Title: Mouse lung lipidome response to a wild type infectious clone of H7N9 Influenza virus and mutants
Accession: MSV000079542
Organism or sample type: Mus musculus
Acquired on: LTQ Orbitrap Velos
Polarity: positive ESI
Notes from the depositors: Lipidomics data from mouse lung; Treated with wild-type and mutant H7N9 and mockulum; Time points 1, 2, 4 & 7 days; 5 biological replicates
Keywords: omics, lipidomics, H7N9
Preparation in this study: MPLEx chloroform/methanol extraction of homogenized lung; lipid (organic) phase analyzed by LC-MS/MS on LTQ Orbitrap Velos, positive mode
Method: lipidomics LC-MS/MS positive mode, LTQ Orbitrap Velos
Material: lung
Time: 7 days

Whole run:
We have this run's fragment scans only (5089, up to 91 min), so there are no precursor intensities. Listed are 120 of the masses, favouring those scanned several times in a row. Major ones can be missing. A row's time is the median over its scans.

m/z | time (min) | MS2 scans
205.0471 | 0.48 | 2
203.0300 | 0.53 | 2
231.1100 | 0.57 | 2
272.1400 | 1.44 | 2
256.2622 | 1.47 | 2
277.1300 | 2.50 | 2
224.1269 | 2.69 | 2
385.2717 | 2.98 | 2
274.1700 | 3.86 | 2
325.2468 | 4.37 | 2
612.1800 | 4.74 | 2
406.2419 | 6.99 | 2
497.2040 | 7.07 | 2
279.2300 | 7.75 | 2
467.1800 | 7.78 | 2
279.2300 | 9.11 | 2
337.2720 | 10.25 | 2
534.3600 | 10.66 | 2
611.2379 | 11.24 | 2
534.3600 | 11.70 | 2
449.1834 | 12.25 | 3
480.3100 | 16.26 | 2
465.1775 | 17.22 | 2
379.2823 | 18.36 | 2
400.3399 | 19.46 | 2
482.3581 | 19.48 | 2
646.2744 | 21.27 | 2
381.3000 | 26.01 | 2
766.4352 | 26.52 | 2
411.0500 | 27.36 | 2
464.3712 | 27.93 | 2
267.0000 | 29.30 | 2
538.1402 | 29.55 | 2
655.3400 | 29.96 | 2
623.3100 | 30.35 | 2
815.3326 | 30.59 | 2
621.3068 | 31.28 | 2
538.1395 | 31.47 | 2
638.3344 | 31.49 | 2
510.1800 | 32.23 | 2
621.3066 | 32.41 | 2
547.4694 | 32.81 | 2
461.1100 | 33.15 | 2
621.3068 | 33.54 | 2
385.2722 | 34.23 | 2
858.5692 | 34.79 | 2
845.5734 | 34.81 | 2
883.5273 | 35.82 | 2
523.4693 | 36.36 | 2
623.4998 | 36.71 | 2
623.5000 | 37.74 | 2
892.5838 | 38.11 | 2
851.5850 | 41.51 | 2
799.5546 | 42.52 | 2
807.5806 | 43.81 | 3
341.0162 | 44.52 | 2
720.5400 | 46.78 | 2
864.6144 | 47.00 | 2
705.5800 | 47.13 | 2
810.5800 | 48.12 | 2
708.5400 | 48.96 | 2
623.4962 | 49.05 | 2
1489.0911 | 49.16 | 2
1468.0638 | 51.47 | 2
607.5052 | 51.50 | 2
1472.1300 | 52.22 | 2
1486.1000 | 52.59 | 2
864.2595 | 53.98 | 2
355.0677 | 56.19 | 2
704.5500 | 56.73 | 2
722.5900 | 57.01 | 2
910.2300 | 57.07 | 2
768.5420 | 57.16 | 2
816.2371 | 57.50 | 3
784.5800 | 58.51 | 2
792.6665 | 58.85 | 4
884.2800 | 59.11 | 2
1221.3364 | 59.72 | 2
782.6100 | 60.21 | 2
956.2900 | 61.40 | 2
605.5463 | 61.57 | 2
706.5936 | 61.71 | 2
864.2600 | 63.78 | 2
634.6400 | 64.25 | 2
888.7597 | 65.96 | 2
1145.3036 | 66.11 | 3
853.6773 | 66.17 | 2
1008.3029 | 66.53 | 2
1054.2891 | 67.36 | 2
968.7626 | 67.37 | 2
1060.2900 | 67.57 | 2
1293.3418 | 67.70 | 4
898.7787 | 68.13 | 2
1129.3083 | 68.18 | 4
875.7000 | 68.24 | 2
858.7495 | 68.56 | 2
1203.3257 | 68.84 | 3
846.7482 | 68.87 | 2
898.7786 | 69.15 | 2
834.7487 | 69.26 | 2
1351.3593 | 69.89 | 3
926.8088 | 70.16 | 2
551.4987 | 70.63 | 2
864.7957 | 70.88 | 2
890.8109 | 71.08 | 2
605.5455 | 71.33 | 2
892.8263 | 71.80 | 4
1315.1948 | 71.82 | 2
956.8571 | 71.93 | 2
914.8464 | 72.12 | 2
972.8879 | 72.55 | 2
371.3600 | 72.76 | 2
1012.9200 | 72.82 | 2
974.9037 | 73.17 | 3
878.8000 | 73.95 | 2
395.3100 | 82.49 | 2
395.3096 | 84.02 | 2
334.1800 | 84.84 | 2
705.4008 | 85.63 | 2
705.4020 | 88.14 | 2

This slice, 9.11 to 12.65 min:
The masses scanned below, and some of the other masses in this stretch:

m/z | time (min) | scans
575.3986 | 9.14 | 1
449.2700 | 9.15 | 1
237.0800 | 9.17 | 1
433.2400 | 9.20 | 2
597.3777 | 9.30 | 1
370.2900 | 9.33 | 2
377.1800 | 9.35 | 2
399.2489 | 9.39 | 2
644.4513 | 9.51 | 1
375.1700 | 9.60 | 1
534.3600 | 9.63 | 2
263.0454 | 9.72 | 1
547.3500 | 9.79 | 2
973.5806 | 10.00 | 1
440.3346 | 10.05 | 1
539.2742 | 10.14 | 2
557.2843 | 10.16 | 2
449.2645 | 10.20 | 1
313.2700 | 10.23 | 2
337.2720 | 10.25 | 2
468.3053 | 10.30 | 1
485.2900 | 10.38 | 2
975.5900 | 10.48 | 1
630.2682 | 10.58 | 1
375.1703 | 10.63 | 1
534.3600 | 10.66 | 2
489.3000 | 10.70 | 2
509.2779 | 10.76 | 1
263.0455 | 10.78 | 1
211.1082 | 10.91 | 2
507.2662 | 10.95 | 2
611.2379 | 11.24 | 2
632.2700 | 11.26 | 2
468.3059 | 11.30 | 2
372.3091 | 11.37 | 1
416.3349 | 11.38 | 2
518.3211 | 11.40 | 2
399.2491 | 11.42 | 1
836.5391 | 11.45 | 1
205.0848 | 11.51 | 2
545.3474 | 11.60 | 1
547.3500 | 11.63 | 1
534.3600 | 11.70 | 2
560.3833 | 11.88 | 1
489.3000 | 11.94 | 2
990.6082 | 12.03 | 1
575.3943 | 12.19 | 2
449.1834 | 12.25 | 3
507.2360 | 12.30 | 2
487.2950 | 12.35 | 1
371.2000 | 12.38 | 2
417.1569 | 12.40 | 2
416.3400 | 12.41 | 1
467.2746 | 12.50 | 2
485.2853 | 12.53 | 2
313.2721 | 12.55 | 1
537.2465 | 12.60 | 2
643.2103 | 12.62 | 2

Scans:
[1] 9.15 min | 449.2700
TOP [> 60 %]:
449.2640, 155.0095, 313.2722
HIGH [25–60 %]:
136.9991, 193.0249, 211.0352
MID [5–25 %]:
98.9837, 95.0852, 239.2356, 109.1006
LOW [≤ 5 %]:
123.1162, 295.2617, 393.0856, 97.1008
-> Low-mass fragments fit 109.1006 C8H13+, 95.0852 C7H11+. Candidate ion formulas, none certain: C20H42NaO9+, score 0.09.

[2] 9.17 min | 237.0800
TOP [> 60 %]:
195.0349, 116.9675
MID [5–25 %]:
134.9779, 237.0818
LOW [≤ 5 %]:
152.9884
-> Likely inorganic or metal-containing ion. (p = 0.93)

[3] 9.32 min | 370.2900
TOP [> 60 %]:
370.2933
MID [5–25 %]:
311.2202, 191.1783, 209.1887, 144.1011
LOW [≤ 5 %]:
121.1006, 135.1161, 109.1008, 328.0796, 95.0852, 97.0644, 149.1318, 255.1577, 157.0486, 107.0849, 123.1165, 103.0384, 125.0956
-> Low-mass fragments fit 135.1161 C10H15+, 121.1006 C9H13+, 109.1008 C8H13+, 97.0644 C6H9O+, 95.0852 C7H11+.

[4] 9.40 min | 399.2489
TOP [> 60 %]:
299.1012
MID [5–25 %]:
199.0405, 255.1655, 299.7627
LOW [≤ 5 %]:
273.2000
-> The ion is C18H40O7P+. A better scan would help confirm this. Much of the strong signal is not assigned to this ion.

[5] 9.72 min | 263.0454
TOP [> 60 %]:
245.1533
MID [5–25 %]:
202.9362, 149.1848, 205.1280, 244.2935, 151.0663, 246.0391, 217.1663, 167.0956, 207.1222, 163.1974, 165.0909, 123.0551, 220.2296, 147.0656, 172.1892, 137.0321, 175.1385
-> Low-mass fragments fit 123.0551 C6H7N2O+.

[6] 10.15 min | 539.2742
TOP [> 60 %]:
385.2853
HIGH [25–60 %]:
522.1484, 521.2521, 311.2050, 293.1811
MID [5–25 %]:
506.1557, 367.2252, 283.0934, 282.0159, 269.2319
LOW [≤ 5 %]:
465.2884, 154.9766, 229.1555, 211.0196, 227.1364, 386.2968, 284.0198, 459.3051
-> Best ion formula, uncertain: C28H44O8P+. This ion alone may not settle the call. Much of the strong signal is not assigned to this ion.

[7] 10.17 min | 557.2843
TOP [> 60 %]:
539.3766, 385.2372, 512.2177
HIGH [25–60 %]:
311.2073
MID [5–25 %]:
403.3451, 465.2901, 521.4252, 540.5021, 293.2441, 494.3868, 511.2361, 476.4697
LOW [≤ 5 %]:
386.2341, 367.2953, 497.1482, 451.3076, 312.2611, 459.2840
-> Best ion formula, uncertain: C28H46O9P+. A better scan would help confirm this.

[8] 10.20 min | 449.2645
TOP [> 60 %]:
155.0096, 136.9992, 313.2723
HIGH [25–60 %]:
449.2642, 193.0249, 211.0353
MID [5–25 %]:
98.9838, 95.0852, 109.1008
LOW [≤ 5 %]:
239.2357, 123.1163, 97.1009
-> Low-mass fragments fit 109.1008 C8H13+, 95.0852 C7H11+. Candidate ion formulas, none certain: C22H42O7P+, score 0.20.

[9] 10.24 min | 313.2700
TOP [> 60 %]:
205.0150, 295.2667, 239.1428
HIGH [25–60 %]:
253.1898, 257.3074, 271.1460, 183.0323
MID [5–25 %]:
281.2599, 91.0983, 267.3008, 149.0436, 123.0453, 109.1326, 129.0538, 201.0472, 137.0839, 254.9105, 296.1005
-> The ion is C19H37O3+. A better scan would help confirm this. Much of the strong signal is not assigned to this ion.

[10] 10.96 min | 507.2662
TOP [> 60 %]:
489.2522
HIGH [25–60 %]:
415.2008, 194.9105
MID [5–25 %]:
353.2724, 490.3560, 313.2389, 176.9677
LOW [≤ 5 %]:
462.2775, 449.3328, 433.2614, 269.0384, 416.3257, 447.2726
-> The ion is C22H45NaO9P+. A better scan would help confirm this.

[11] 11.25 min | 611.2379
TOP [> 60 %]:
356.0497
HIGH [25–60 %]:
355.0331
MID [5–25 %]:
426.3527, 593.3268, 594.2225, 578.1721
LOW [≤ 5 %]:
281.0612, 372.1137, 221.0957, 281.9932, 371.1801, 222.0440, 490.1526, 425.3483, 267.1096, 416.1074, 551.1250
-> Likely siloxane background ion. A better scan would help confirm this. (p = 0.93)

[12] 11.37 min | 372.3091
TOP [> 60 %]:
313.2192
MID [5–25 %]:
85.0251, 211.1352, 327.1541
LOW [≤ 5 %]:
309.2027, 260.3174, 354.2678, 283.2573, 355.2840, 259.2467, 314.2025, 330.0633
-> Best ion formula, uncertain: C21H42NO4+. A better scan would help confirm this. Much of the strong signal is not assigned to this ion.

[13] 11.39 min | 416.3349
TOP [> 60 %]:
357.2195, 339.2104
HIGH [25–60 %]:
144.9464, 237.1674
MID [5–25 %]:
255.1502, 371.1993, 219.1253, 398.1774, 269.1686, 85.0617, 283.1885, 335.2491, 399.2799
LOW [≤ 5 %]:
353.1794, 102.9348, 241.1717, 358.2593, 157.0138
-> Best ion formula, uncertain: C23H46NO5+. A better scan would help confirm this.

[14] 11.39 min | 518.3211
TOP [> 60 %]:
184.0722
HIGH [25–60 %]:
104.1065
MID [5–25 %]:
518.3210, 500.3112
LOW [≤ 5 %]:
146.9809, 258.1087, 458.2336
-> Fragments: 500.3112 C26H47NO6P+, 184.0722 C5H15NO4P+, 104.1065 C5H14NO+. Likely formula C26H48NO7P ([M+H]+, ion C26H49NO7P+). (p = 0.89) Likely class: Glycerophospholipids.

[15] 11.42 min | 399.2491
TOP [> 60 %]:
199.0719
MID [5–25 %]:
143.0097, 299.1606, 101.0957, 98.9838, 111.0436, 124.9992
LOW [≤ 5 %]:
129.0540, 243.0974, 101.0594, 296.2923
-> Assigned product ions: 199.0719 C6H16O5P+, 143.0097 C2H8O5P+. Level 3: C18H39O7P | [M+H]+ | Tri(butoxyethyl)phosphate or isomer | CCCCOCCOP(=O)(OCCOCCCC)OCCOCCCC

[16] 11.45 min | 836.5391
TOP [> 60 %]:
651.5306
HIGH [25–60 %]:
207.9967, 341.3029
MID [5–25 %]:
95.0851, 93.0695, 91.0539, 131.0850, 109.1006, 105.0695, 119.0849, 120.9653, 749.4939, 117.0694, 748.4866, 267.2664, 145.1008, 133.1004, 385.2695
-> Fragments: 341.3029 C21H41O3+, 131.0850 C10H11+, 109.1006 C8H13+, 95.0851 C7H11+, 93.0695 C7H9+, 91.0539 C7H7+. Level 3: PS 40:6 | C46H78NO10P | [M+H]+.

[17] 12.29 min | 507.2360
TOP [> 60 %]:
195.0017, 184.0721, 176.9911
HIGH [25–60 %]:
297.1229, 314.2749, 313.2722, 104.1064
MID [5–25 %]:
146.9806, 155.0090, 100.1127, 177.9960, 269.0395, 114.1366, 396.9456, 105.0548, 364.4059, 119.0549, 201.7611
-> Low-mass fragments fit 105.0548 C4H9O3+, 104.1064 C5H14NO+. Possible markers: 104.1064 (choline).

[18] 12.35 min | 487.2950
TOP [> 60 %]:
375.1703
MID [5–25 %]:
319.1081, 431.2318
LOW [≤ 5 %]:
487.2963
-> Fragment formulas: 431.2318 C25H36O4P+, 375.1703 C21H28O4P+, 319.1081 C17H20O4P+. Likely formula C29H43O4P ([M+H]+, ion C29H44O4P+). (p = 0.92).
Ranked candidates for C29H43O4P [M+H]+:
- CC(C)(C)c1cc2c(c(C(C)(C)C)c1)OP(=O)(O)Oc1c(cc(C(C)(C)C)cc1C(C)(C)C)C2 0.44
- CC(C)(C)c1ccc2c(C(C)(C)C)c1Cc1c(C(C)(C)C)ccc(c1C(C)(C)C)OP(=O)(O)O2 0.04
- COP1(=O)Oc2c(cc(C(C)(C)C)cc2C(C)(C)C)-c2cc(C(C)(C)C)cc(C(C)(C)C)c2O1 0.04
- CC(C)(C)c1cc2c(c(C(C)(C)C)c1)Cc1c(cc(C(C)(C)C)cc1C(C)(C)C)OP(=O)(O)O2 0.04
- something else 0.44

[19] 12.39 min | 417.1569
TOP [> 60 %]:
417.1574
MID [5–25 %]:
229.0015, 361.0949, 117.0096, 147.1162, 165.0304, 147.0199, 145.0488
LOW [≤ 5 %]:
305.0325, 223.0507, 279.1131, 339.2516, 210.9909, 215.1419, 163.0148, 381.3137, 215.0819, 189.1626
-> Precursor loses C4H8 to 361.0949. Fragment formulas: 361.0949 C15H23O6P2+, 229.0015 C5H11O6P2+, 147.1162 C11H15+, 147.0199 C5H8O3P+. Likely formula C19H30O6P2 ([M+H]+, ion C19H31O6P2+). (p = 0.79).
Ranked candidates for C19H30O6P2 [M+H]+:
- CC(C)(C)c1ccc(OP2OCC3(COP(O)OC3)CO2)c(C(C)(C)C)c1 0.57
- something else 0.43

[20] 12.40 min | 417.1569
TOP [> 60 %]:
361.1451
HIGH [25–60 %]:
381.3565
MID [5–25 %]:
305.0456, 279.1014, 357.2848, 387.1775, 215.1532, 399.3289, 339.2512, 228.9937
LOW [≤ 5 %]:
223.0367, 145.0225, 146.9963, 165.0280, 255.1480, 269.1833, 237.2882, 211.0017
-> Best ion formula, uncertain: C19H31O6P2+. A better scan would help confirm this. Much of the strong signal is not assigned to this ion.

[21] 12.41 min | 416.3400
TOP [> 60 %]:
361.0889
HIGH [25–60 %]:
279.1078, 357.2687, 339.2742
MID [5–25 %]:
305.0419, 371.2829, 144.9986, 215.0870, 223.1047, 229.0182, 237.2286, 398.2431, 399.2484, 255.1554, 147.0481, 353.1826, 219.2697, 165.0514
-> Precursor loses C2H7N to 371.2829, C3H9N to 357.2687.

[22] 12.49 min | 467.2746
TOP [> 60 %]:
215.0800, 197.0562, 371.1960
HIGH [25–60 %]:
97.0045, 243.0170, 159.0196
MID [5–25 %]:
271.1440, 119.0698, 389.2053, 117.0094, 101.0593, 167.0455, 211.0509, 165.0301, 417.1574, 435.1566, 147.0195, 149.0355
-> Low-mass fragments fit 119.0698 C5H11O3+, 101.0593 C5H9O2+.

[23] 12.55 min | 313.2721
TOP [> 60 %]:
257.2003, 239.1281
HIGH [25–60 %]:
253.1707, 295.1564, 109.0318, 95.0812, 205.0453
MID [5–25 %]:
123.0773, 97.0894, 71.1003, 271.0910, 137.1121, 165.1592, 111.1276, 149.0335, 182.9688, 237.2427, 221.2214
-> The ion is C19H37O3+. A better scan would help confirm this. Much of the strong signal is not assigned to this ion.

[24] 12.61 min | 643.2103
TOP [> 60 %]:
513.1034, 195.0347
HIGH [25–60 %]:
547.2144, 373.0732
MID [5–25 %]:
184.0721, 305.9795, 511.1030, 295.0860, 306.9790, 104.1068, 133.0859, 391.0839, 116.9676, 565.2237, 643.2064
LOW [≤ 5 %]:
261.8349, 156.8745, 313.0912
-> Low-mass fragments fit 133.0859 C6H13O3+, 104.1068 C5H14NO+.

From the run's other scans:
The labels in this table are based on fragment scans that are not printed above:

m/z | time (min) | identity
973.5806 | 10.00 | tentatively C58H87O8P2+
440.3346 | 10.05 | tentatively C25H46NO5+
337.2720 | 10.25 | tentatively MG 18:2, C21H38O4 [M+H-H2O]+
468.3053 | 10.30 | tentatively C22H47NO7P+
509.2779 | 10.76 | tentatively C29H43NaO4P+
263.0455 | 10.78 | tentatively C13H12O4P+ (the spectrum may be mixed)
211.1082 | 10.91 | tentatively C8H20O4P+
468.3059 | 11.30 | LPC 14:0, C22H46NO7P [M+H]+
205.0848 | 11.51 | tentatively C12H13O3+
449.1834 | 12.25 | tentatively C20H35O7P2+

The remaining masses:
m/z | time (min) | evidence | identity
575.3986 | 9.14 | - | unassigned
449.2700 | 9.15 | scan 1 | unassigned
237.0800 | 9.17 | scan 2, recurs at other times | probably an inorganic or metal-containing ion (perhaps background, or a peak's tail)
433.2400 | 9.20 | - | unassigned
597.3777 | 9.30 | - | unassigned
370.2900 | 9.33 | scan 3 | unassigned
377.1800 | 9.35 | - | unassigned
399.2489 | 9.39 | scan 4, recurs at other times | probably C18H40O7P+ (the spectrum may be mixed) (perhaps background, or a peak's tail)
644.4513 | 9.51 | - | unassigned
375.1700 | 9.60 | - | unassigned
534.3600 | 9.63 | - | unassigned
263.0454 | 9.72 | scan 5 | unassigned
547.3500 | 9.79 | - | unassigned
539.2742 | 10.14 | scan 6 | tentatively C28H44O8P+ (the spectrum may be mixed)
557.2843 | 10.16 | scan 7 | tentatively C28H46O9P+
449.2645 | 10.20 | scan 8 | unassigned
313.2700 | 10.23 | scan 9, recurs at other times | probably C19H37O3+ (the spectrum may be mixed) (perhaps background, or a peak's tail)
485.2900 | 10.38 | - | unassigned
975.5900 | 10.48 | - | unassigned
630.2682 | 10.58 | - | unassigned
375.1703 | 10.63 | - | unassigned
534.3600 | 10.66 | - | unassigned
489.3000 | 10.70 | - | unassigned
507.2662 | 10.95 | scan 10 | probably C22H45NaO9P+
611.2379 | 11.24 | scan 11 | probably a siloxane background ion
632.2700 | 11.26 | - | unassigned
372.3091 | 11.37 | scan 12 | tentatively C21H42NO4+ (the spectrum may be mixed)
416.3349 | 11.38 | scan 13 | tentatively C23H46NO5+
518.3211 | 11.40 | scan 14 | probably C26H48NO7P [M+H]+
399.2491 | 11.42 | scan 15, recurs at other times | tentatively Tri(butoxyethyl)phosphate or an isomer, C18H39O7P [M+H]+, usually a lab contaminant (perhaps background, or a peak's tail)
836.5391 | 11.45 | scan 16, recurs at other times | PS 40:6, C46H78NO10P [M+H]+ (perhaps background, or a peak's tail)
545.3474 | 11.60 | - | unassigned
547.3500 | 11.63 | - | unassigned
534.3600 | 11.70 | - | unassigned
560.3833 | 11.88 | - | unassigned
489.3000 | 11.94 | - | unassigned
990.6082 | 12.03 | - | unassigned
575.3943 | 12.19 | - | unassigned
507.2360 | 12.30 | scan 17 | unassigned
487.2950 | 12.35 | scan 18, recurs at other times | probably C29H43O4P [M+H]+ (perhaps background, or a peak's tail)
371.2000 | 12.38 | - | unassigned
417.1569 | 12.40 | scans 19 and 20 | probably C19H30O6P2 [M+H]+
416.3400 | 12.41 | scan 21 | unassigned
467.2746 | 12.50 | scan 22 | unassigned
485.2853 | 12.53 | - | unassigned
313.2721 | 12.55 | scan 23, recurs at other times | probably C19H37O3+ (the spectrum may be mixed) (perhaps background, or a peak's tail)
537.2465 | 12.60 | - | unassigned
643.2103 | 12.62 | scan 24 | unassigned